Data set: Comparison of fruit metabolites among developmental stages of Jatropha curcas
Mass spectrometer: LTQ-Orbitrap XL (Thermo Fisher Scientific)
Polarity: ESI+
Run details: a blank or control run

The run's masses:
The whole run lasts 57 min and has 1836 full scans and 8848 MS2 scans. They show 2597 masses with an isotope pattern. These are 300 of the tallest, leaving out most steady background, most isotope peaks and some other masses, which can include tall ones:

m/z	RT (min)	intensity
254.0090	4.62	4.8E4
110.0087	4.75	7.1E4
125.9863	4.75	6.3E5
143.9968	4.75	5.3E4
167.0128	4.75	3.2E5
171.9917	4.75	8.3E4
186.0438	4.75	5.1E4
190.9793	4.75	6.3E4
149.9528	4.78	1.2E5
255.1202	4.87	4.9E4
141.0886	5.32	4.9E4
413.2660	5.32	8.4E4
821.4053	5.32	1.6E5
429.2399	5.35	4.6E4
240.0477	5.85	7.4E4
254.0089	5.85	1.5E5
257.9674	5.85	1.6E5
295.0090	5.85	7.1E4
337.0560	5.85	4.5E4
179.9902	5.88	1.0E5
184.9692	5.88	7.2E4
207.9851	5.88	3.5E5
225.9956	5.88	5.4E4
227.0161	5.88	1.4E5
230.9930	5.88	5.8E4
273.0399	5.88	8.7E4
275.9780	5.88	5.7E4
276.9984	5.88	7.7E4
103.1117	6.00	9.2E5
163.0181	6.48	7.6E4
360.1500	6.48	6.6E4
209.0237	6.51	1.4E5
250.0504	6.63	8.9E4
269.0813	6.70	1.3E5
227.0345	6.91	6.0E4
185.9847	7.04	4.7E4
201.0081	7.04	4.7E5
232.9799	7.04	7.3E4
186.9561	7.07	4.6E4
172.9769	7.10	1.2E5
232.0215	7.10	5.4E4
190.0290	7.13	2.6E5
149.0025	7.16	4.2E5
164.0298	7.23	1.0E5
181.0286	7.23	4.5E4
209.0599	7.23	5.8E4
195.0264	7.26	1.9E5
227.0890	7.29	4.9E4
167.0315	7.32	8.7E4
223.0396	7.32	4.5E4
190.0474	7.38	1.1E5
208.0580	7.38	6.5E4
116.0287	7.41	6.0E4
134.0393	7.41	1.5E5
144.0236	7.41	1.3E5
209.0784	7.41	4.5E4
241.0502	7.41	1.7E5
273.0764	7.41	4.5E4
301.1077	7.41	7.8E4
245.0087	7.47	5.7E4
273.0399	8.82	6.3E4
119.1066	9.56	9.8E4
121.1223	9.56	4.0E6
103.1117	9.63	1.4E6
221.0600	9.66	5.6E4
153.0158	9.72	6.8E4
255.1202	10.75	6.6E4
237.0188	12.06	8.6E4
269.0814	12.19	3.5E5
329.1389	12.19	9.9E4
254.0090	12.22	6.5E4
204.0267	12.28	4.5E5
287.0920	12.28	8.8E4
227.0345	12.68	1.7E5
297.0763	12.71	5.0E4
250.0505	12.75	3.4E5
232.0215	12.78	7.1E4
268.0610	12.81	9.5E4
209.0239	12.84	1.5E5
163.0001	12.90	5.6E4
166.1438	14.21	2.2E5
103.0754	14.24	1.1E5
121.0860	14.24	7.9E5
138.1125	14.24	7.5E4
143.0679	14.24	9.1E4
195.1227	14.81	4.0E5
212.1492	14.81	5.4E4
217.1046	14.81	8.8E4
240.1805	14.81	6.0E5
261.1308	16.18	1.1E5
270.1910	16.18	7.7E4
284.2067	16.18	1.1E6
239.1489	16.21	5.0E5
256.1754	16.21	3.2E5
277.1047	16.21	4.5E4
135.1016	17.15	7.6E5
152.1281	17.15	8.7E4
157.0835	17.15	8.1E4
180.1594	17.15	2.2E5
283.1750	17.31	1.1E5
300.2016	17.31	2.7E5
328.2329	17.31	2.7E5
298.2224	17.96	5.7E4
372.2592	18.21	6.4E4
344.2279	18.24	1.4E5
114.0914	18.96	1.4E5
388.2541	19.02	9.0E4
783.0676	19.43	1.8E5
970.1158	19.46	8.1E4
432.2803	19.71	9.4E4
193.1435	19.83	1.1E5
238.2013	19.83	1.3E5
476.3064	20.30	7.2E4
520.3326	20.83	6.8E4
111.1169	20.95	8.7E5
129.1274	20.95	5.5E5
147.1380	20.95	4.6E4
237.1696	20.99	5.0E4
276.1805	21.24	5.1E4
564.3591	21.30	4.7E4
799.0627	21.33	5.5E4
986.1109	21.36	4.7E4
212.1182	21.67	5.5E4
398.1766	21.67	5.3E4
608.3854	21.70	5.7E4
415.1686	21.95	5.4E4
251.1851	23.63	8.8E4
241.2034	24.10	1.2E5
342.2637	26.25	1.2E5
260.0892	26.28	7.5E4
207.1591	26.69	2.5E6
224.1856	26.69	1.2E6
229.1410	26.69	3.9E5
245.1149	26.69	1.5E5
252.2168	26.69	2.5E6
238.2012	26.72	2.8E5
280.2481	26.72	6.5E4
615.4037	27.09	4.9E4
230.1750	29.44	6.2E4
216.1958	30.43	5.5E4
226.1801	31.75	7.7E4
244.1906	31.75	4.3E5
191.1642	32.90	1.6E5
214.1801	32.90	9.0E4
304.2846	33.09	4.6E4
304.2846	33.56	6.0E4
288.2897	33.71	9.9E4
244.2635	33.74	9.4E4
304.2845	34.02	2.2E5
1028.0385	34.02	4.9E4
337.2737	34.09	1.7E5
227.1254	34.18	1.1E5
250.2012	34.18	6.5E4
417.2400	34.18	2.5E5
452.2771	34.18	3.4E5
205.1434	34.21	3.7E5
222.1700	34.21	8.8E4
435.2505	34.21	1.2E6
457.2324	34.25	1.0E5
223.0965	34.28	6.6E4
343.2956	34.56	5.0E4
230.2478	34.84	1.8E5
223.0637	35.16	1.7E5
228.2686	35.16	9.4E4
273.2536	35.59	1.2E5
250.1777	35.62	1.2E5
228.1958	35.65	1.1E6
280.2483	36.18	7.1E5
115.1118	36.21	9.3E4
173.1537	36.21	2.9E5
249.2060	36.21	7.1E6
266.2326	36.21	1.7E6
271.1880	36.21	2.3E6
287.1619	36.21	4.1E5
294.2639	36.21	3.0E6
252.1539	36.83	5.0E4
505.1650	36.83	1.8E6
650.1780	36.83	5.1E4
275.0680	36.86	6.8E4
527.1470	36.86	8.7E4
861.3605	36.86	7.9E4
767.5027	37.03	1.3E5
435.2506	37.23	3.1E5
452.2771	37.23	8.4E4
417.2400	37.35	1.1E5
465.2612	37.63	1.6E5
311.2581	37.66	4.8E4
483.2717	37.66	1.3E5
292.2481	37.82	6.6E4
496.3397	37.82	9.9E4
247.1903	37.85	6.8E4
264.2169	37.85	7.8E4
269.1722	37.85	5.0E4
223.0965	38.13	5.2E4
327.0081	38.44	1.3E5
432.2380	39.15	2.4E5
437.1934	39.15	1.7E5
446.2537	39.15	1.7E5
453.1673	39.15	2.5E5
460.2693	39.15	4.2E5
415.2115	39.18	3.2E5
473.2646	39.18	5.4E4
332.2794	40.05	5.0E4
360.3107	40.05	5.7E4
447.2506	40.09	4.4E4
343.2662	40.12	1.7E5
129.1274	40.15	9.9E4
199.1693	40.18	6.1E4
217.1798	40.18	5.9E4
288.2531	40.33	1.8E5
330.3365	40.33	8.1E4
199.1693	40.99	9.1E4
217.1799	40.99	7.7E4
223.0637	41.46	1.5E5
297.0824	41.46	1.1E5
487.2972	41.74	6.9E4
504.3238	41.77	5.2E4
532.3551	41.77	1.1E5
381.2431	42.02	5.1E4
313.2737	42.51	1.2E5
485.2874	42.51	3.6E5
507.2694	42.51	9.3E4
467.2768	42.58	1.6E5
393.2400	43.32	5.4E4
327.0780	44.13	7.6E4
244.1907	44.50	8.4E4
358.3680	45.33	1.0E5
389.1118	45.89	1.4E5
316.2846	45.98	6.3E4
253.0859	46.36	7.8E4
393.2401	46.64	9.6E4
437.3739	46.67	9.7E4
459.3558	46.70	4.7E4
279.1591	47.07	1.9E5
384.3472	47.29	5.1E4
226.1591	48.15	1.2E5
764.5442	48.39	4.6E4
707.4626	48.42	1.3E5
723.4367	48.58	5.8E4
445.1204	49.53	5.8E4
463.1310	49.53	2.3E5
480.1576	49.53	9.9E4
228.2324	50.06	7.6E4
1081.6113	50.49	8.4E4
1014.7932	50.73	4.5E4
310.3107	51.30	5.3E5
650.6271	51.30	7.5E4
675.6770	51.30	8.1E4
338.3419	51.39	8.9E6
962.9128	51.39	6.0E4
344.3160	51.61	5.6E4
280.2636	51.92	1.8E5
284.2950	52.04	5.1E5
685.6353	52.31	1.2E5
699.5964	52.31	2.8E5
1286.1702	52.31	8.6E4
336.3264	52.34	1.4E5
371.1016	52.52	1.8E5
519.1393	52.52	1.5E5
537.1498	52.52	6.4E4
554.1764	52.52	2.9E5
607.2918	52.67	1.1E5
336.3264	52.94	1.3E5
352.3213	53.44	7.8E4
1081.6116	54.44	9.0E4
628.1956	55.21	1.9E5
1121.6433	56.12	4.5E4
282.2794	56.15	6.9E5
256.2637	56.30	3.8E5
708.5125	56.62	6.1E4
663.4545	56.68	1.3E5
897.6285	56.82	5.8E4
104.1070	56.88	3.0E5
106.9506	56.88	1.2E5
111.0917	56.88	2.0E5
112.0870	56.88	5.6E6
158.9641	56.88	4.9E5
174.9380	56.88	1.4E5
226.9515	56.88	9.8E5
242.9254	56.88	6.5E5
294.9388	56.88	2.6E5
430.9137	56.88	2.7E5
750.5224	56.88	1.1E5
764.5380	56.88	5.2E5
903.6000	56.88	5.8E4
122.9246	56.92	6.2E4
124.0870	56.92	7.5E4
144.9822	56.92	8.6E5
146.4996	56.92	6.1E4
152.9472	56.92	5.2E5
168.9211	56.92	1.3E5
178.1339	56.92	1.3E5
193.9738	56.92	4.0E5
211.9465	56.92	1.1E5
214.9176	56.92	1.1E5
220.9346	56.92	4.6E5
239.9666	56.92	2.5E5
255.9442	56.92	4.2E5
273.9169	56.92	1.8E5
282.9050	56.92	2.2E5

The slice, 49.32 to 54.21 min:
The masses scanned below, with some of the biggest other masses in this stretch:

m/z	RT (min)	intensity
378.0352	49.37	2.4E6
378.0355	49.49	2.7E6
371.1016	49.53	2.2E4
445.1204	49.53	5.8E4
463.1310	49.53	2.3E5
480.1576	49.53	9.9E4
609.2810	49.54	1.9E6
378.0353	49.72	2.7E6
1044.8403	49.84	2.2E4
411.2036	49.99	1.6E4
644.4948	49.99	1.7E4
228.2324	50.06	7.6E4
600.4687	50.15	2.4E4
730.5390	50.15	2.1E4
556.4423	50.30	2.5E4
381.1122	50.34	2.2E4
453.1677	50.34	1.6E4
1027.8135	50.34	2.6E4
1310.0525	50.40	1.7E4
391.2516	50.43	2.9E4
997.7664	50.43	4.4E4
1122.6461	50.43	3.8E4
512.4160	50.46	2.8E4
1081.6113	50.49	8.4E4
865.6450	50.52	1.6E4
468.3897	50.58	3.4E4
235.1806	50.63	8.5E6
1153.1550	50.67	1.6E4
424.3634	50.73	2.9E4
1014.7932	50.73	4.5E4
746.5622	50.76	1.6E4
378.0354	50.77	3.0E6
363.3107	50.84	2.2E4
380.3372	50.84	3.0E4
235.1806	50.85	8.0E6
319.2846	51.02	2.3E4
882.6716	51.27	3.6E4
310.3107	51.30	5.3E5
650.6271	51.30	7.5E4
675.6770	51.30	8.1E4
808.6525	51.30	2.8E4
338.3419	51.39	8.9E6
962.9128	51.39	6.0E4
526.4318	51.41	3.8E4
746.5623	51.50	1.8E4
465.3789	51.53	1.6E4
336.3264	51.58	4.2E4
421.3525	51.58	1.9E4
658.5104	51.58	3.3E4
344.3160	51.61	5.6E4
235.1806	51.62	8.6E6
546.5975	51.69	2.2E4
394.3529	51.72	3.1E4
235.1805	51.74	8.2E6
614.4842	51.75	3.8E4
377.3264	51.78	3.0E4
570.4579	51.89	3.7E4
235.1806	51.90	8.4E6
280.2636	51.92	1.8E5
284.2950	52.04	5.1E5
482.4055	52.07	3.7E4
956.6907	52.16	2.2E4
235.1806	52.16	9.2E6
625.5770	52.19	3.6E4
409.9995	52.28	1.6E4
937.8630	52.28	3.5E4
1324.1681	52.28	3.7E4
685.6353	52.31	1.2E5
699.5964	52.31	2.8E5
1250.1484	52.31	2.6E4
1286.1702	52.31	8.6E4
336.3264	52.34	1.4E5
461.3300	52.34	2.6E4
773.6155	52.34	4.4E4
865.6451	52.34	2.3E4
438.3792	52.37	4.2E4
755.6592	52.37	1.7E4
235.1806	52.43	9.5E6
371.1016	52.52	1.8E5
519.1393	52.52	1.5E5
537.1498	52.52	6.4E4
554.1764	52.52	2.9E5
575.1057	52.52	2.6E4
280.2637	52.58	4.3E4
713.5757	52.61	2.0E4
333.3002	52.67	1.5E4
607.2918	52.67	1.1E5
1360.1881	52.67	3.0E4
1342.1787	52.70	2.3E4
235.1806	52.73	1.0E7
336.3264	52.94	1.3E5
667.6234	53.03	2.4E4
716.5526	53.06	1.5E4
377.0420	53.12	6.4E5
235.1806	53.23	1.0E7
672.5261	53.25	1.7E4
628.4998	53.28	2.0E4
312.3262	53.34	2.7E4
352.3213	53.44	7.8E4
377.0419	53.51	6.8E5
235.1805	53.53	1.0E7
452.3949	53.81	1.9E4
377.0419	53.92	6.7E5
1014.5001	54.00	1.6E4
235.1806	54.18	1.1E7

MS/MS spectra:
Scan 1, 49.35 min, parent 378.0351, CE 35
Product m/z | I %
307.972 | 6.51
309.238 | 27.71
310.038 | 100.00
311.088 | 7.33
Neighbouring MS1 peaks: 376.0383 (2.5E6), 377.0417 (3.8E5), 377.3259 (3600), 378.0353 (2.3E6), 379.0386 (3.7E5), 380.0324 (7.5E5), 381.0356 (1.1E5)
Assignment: Reads as inorganic or metal-containing ion. A better scan would help confirm this.

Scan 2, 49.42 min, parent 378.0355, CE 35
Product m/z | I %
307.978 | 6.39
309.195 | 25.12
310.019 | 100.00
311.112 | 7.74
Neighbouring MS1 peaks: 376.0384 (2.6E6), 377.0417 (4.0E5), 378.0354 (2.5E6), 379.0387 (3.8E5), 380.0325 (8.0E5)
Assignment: Reads as inorganic or metal-containing ion. A better scan would help confirm this.

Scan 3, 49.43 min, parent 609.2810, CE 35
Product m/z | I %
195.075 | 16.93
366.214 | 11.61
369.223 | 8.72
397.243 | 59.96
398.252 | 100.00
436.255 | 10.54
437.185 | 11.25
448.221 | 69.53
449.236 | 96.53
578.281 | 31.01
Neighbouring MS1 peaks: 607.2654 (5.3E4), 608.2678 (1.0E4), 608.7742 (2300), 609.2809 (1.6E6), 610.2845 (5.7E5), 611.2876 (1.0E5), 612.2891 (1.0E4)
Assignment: Best ion formula, uncertain: C33H41N2O9+. A better scan would help confirm this.
Annotated peaks: m/z 195.075 C9H11N2O3+; m/z 366.214 C16H32NO8+

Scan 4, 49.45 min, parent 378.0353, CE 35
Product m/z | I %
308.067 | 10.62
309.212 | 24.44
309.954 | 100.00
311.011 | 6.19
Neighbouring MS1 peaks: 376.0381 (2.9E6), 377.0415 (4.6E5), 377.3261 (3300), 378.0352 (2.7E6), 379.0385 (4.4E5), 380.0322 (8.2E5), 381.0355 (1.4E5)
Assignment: Reads as inorganic or metal-containing ion. A better scan would help confirm this.

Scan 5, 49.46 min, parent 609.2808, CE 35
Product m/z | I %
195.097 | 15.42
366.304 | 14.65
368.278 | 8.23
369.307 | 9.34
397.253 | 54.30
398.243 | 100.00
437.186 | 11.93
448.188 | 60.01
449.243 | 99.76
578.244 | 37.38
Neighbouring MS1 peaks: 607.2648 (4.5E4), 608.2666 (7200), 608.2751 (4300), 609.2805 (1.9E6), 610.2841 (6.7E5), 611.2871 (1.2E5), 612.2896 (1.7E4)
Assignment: [M+H]+ of C33H40N2O9; best candidate, uncertain: Reserpine, COC(=O)C1C2CC3c4[nH]c5cc(OC)ccc5c4CCN3CC2CC(OC(=O)c2cc(OC)c(OC)c(OC)c2)C1OC. A better scan would help confirm this.
Annotated peaks: m/z 195.097 C6H15N2O5+; m/z 578.244 C32H36NO9+ (loss of CH5N)
Candidates for C33H40N2O9 [M+H]+, with the chance of each: Reserpine, COC(=O)C1C2CC3c4[nH]c5cc(OC)ccc5c4CCN3CC2CC(OC(=O)c2cc(OC)c(OC)c(OC)c2)C1OC (0.58); Methoserpidine, COC(=O)C1C2CC3c4[nH]c5ccc(OC)cc5c4CCN3CC2CC(OC(=O)c2cc(OC)c(OC)c(OC)c2)C1OC (0.11); other (0.31)

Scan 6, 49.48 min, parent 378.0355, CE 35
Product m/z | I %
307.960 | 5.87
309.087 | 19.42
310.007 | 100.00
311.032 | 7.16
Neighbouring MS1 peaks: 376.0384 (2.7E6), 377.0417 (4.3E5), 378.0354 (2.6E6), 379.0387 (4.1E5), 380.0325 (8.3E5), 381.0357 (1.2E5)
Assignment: Reads as inorganic or metal-containing ion. A better scan would help confirm this.

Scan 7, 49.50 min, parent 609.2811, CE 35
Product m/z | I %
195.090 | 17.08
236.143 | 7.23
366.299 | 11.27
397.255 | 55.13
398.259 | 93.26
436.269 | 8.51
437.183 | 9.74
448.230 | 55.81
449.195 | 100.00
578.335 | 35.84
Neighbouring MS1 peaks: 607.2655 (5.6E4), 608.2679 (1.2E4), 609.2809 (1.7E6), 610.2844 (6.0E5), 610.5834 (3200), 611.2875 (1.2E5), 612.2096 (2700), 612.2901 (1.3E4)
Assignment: [M+H]+ of C33H40N2O9; best candidate, uncertain: Reserpine, COC(=O)C1C2CC3c4[nH]c5cc(OC)ccc5c4CCN3CC2CC(OC(=O)c2cc(OC)c(OC)c(OC)c2)C1OC. A better scan would help confirm this.
Annotated peaks: m/z 195.090 C13H11N2+; m/z 236.143 C17H18N+
Candidates for C33H40N2O9 [M+H]+, with the chance of each: Reserpine, COC(=O)C1C2CC3c4[nH]c5cc(OC)ccc5c4CCN3CC2CC(OC(=O)c2cc(OC)c(OC)c(OC)c2)C1OC (0.53); Methoserpidine, COC(=O)C1C2CC3c4[nH]c5ccc(OC)cc5c4CCN3CC2CC(OC(=O)c2cc(OC)c(OC)c(OC)c2)C1OC (0.21); other (0.26)

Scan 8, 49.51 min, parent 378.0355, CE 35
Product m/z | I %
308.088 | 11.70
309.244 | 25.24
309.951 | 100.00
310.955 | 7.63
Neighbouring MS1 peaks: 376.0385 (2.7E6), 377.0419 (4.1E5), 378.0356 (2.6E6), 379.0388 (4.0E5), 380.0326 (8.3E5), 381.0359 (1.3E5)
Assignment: Reads as inorganic or metal-containing ion. A better scan would help confirm this.

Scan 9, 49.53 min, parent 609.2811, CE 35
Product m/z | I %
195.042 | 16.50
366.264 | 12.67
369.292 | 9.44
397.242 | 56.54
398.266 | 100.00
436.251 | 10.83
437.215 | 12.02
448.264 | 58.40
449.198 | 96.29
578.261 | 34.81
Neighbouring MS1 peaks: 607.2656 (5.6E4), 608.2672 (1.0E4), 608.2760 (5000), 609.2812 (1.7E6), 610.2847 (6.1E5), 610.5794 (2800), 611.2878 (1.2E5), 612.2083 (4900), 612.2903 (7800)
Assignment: Best ion formula, uncertain: C33H41N2O9+. A better scan would help confirm this.
Annotated peaks: m/z 195.042 C8H7N2O4+; m/z 448.264 C32H34NO+

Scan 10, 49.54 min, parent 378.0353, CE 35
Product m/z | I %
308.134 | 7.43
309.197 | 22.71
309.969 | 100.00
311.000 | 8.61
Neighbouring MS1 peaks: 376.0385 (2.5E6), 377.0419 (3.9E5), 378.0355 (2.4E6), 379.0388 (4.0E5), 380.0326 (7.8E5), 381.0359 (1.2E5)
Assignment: Reads as inorganic or metal-containing ion. A better scan would help confirm this.

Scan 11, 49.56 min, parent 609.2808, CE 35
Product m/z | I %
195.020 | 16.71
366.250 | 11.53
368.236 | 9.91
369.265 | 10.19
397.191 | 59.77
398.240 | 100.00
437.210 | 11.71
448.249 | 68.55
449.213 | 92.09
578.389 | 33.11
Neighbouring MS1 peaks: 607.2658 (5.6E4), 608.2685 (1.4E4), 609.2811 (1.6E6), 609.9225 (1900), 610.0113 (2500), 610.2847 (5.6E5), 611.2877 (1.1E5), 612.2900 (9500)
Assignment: Best ion formula, uncertain: C33H41N2O9+. A better scan would help confirm this.
Annotated peaks: m/z 368.236 C27H30N+; m/z 397.191 C26H25N2O2+; m/z 448.249 C28H34NO4+

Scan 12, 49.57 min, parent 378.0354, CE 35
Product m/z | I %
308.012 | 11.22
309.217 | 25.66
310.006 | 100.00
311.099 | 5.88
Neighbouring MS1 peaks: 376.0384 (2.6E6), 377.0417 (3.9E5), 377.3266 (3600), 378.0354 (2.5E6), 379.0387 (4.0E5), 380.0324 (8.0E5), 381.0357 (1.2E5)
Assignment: Reads as inorganic or metal-containing ion. A better scan would help confirm this.

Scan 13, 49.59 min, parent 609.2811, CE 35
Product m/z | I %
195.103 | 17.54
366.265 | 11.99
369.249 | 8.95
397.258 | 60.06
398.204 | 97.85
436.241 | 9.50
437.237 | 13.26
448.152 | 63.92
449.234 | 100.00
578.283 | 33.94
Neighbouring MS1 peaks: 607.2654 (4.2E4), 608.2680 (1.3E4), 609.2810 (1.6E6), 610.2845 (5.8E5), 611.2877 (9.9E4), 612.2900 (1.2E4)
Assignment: [M+H]+ of C33H40N2O9; best candidate, uncertain: Reserpine, COC(=O)C1C2CC3c4[nH]c5cc(OC)ccc5c4CCN3CC2CC(OC(=O)c2cc(OC)c(OC)c(OC)c2)C1OC. A better scan would help confirm this.
Annotated peaks: m/z 195.103 C11H15O3+; m/z 449.234 C28H33O5+
Candidates for C33H40N2O9 [M+H]+, with the chance of each: Reserpine, COC(=O)C1C2CC3c4[nH]c5cc(OC)ccc5c4CCN3CC2CC(OC(=O)c2cc(OC)c(OC)c(OC)c2)C1OC (0.53); Methoserpidine, COC(=O)C1C2CC3c4[nH]c5ccc(OC)cc5c4CCN3CC2CC(OC(=O)c2cc(OC)c(OC)c(OC)c2)C1OC (0.21); other (0.26)

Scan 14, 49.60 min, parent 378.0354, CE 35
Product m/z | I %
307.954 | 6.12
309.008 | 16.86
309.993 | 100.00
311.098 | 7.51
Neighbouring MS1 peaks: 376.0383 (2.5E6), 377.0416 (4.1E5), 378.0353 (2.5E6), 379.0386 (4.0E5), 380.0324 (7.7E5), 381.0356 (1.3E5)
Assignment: Reads as inorganic or metal-containing ion. A better scan would help confirm this.

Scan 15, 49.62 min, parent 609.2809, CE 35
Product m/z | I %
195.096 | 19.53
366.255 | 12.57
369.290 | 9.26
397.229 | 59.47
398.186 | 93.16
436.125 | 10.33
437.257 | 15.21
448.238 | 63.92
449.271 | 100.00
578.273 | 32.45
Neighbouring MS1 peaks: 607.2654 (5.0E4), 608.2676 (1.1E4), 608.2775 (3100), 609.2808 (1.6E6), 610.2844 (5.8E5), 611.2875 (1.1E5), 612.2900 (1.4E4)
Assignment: [M+H]+ of C33H40N2O9; best candidate, uncertain: Reserpine, COC(=O)C1C2CC3c4[nH]c5cc(OC)ccc5c4CCN3CC2CC(OC(=O)c2cc(OC)c(OC)c(OC)c2)C1OC. A better scan would help confirm this.
Annotated peaks: m/z 195.096 C6H15N2O5+; m/z 397.229 C27H29N2O+; m/z 449.271 C29H37O4+
Candidates for C33H40N2O9 [M+H]+, with the chance of each: Reserpine, COC(=O)C1C2CC3c4[nH]c5cc(OC)ccc5c4CCN3CC2CC(OC(=O)c2cc(OC)c(OC)c(OC)c2)C1OC (0.52); Methoserpidine, COC(=O)C1C2CC3c4[nH]c5ccc(OC)cc5c4CCN3CC2CC(OC(=O)c2cc(OC)c(OC)c(OC)c2)C1OC (0.10); other (0.38)

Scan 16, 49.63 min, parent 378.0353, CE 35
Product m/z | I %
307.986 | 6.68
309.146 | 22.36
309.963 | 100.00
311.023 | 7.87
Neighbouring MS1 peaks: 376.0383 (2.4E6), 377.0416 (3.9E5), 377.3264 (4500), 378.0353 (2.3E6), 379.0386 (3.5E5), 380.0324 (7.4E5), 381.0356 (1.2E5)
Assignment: Reads as inorganic or metal-containing ion. A better scan would help confirm this.

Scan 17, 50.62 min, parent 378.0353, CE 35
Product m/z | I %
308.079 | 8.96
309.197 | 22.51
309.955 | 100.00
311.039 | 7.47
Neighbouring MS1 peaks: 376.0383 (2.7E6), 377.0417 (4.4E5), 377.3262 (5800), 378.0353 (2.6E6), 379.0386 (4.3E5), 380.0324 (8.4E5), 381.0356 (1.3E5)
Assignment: Reads as inorganic or metal-containing ion. A better scan would help confirm this.

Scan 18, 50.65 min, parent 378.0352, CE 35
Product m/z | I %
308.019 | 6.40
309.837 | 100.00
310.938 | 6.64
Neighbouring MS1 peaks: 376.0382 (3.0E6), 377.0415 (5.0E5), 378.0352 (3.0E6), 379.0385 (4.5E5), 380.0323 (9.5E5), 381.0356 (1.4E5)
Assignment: Reads as inorganic or metal-containing ion. A better scan would help confirm this.

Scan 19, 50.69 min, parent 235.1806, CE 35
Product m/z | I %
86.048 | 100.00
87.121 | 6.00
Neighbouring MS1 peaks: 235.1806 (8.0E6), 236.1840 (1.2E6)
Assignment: Best ion formula, uncertain: C14H23N2O+.

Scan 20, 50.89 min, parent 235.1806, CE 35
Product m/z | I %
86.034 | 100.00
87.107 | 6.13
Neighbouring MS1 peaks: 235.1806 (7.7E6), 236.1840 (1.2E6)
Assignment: Best ion formula, uncertain: C14H23N2O+. Some main peaks are unassigned, so the spectrum may be mixed.

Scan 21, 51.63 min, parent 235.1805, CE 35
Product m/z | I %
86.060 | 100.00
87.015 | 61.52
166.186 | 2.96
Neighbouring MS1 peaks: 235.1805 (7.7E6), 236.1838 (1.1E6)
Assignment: Best ion formula, uncertain: C14H23N2O+.
Annotated peaks: m/z 86.060 C4H8NO+

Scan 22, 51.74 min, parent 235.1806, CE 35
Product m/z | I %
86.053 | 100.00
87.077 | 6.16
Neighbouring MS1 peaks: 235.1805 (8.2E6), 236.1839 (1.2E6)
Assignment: Best ion formula, uncertain: C14H23N2O+. Some main peaks are unassigned, so the spectrum may be mixed.

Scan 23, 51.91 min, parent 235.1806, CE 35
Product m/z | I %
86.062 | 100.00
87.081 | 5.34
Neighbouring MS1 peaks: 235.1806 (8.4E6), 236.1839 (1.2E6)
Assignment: Best ion formula, uncertain: C14H23N2O+. Some main peaks are unassigned, so the spectrum may be mixed.

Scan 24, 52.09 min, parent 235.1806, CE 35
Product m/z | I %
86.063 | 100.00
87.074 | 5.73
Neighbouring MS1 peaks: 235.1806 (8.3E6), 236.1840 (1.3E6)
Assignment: Best ion formula, uncertain: C14H23N2O+. Some main peaks are unassigned, so the spectrum may be mixed.

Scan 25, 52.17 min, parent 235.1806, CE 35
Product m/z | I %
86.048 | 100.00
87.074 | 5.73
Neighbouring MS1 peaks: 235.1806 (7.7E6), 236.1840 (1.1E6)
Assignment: Best ion formula, uncertain: C14H23N2O+.

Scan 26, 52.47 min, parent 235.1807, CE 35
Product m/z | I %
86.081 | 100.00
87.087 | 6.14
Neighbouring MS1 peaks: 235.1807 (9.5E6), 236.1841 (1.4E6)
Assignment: Best ion formula, uncertain: C14H23N2O+. Some main peaks are unassigned, so the spectrum may be mixed.

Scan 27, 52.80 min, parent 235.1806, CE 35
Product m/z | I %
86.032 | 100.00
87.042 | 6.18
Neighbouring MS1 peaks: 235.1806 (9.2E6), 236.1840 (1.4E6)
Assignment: Best ion formula, uncertain: C14H23N2O+. Some main peaks are unassigned, so the spectrum may be mixed.

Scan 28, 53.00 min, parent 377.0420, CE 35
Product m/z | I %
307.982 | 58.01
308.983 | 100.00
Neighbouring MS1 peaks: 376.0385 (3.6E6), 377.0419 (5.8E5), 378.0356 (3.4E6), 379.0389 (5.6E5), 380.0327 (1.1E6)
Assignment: Reads as inorganic or metal-containing ion. A better scan would help confirm this.

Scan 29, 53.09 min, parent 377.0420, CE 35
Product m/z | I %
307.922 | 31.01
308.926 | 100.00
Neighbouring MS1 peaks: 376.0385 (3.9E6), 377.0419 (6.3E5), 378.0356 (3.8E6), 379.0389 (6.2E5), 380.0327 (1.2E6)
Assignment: Reads as inorganic or metal-containing ion. A better scan would help confirm this.

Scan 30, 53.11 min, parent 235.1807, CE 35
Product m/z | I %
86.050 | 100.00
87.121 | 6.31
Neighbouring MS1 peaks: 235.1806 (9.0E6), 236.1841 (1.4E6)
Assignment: Best ion formula, uncertain: C14H23N2O+. Some main peaks are unassigned, so the spectrum may be mixed.

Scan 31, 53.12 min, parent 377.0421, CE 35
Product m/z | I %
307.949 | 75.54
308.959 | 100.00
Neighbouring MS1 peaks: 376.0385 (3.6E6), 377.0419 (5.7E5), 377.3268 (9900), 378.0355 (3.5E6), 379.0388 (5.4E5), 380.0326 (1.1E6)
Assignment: Reads as inorganic or metal-containing ion. A better scan would help confirm this.

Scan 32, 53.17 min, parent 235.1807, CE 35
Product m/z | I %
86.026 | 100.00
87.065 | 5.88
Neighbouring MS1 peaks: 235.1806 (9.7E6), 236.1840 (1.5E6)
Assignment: Best ion formula, uncertain: C14H23N2O+. Some main peaks are unassigned, so the spectrum may be mixed.

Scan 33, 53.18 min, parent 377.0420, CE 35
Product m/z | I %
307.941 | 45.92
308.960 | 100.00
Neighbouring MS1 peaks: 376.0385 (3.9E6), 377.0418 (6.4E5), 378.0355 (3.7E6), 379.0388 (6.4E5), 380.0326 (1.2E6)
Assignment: Reads as inorganic or metal-containing ion. A better scan would help confirm this.

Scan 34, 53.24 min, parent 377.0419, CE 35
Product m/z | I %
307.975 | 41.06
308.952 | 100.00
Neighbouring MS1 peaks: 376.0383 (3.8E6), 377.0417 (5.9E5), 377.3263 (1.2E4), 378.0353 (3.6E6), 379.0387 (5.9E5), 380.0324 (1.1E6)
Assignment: Reads as inorganic or metal-containing ion. A better scan would help confirm this.

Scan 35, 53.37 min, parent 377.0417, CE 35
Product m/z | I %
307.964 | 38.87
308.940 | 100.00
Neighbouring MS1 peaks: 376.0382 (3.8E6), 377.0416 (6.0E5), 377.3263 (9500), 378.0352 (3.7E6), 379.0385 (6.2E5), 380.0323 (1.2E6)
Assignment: Reads as inorganic or metal-containing ion. A better scan would help confirm this.

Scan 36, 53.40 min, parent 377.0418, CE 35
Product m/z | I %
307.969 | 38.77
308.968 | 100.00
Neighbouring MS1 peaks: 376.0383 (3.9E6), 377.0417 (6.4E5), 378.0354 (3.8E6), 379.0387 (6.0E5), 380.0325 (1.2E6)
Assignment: Reads as inorganic or metal-containing ion. A better scan would help confirm this.

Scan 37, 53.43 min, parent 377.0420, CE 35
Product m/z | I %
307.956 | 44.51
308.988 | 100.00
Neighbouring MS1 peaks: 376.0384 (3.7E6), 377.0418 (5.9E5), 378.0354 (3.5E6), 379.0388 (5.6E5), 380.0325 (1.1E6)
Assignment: Reads as inorganic or metal-containing ion. A better scan would help confirm this.

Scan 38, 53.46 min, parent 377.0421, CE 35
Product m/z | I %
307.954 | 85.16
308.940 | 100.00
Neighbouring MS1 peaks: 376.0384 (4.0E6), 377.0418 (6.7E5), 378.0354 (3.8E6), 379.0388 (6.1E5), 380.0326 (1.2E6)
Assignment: Reads as inorganic or metal-containing ion.

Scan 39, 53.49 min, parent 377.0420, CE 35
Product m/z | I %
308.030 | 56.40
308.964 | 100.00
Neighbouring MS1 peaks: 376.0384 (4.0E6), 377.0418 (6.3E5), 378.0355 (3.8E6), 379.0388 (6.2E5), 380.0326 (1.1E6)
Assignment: Reads as inorganic or metal-containing ion. A better scan would help confirm this.

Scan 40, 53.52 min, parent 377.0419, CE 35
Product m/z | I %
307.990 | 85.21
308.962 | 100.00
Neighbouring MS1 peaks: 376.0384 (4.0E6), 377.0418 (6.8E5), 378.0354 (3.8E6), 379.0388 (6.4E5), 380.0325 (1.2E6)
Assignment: Reads as inorganic or metal-containing ion. A better scan would help confirm this.

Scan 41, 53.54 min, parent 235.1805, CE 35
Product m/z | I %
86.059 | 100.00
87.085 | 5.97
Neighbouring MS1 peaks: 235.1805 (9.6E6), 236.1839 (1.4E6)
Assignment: Best ion formula, uncertain: C14H23N2O+.
Annotated peaks: m/z 86.059 C4H8NO+

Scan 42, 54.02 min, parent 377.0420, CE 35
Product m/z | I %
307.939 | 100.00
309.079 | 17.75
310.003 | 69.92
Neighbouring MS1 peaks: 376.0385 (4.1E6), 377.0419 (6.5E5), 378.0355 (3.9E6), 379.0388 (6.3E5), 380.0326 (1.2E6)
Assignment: Reads as inorganic or metal-containing ion. A better scan would help confirm this.

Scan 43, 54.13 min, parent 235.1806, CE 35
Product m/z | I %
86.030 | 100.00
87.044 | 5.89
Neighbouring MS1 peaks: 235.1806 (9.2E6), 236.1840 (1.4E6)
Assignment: Best ion formula, uncertain: C14H23N2O+. Some main peaks are unassigned, so the spectrum may be mixed.

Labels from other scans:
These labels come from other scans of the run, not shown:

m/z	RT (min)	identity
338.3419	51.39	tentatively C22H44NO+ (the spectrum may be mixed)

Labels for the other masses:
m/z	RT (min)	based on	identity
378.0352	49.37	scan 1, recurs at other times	probably an inorganic or metal-containing ion (perhaps background, or a peak's tail)
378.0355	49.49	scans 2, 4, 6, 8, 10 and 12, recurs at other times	probably an inorganic or metal-containing ion (perhaps background, or a peak's tail)
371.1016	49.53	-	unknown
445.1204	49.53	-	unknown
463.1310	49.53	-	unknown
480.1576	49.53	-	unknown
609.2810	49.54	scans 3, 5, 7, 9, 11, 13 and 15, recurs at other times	tentatively Reserpine, C33H40N2O9 [M+H]+, often an added standard (perhaps background, or a peak's tail)
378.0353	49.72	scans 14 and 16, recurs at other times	probably an inorganic or metal-containing ion (perhaps background, or a peak's tail)
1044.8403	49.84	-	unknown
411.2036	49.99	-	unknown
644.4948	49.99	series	likely an ethoxylated polymer, one of a series 44.026 Da apart in neutral mass
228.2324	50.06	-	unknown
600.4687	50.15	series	likely an ethoxylated polymer, one of a series 44.026 Da apart in neutral mass
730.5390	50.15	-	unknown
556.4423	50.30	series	likely an ethoxylated polymer, one of a series 44.026 Da apart in neutral mass
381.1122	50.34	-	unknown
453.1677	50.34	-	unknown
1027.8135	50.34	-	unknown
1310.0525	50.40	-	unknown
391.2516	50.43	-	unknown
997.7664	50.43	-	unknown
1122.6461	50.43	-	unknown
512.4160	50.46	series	likely an ethoxylated polymer, one of a series 44.026 Da apart in neutral mass
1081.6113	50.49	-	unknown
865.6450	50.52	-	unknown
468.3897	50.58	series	likely an ethoxylated polymer, one of a series 44.026 Da apart in neutral mass
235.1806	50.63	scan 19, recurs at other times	tentatively C14H23N2O+ (perhaps background, or a peak's tail)
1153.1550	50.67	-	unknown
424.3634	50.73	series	likely an ethoxylated polymer, one of a series 44.026 Da apart in neutral mass
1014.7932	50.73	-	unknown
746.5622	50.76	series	likely an ethoxylated polymer, one of a series 44.026 Da apart in neutral mass
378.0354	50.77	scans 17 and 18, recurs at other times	probably an inorganic or metal-containing ion (perhaps background, or a peak's tail)
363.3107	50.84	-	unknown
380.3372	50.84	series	likely an ethoxylated polymer, one of a series 44.026 Da apart in neutral mass
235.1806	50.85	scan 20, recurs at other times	tentatively C14H23N2O+ (the spectrum may be mixed) (perhaps background, or a peak's tail)
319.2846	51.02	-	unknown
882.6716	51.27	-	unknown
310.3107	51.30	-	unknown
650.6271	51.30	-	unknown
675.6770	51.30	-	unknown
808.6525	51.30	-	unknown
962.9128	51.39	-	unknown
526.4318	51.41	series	likely an ethoxylated polymer, one of a series 44.026 Da apart in neutral mass
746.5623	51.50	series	likely an ethoxylated polymer, one of a series 44.026 Da apart in neutral mass
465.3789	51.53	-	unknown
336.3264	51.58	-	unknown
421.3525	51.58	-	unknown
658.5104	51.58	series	likely an ethoxylated polymer, one of a series 44.026 Da apart in neutral mass
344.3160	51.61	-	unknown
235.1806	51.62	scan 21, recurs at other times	tentatively C14H23N2O+ (perhaps background, or a peak's tail)
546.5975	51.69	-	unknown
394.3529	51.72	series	likely an ethoxylated polymer, one of a series 44.026 Da apart in neutral mass
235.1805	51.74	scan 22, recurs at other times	tentatively C14H23N2O+ (the spectrum may be mixed) (perhaps background, or a peak's tail)
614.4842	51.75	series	likely an ethoxylated polymer, one of a series 44.026 Da apart in neutral mass
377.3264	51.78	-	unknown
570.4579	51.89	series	likely an ethoxylated polymer, one of a series 44.026 Da apart in neutral mass
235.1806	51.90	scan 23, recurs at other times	tentatively C14H23N2O+ (the spectrum may be mixed) (perhaps background, or a peak's tail)
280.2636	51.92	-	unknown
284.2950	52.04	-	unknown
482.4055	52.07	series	likely an ethoxylated polymer, one of a series 44.026 Da apart in neutral mass
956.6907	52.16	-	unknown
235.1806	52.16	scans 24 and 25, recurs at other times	tentatively C14H23N2O+ (the spectrum may be mixed) (perhaps background, or a peak's tail)
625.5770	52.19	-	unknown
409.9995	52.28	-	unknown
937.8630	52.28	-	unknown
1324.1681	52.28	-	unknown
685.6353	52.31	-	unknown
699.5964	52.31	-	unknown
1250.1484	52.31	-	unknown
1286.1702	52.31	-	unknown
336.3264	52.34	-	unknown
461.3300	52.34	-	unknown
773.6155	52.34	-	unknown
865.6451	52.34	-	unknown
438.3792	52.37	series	likely an ethoxylated polymer, one of a series 44.026 Da apart in neutral mass
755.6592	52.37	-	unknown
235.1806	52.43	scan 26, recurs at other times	tentatively C14H23N2O+ (the spectrum may be mixed) (perhaps background, or a peak's tail)
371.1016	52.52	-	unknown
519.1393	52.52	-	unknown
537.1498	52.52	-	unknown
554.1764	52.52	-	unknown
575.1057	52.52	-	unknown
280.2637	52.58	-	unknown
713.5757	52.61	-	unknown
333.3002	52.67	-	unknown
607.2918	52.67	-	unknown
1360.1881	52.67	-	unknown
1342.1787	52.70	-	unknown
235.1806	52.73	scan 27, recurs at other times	tentatively C14H23N2O+ (the spectrum may be mixed) (perhaps background, or a peak's tail)
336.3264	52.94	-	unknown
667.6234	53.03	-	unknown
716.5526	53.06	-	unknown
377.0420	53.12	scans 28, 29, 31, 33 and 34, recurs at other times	probably an inorganic or metal-containing ion (perhaps background, or a peak's tail)
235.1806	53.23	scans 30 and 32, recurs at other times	tentatively C14H23N2O+ (the spectrum may be mixed) (perhaps background, or a peak's tail)
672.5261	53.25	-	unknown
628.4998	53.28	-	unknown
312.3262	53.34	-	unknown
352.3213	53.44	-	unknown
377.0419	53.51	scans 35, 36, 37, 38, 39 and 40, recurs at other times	probably an inorganic or metal-containing ion (perhaps background, or a peak's tail)
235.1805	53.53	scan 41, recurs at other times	tentatively C14H23N2O+ (perhaps background, or a peak's tail)
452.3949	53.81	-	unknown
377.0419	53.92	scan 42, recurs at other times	probably an inorganic or metal-containing ion (perhaps background, or a peak's tail)
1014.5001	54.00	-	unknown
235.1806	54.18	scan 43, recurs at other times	tentatively C14H23N2O+ (the spectrum may be mixed) (perhaps background, or a peak's tail)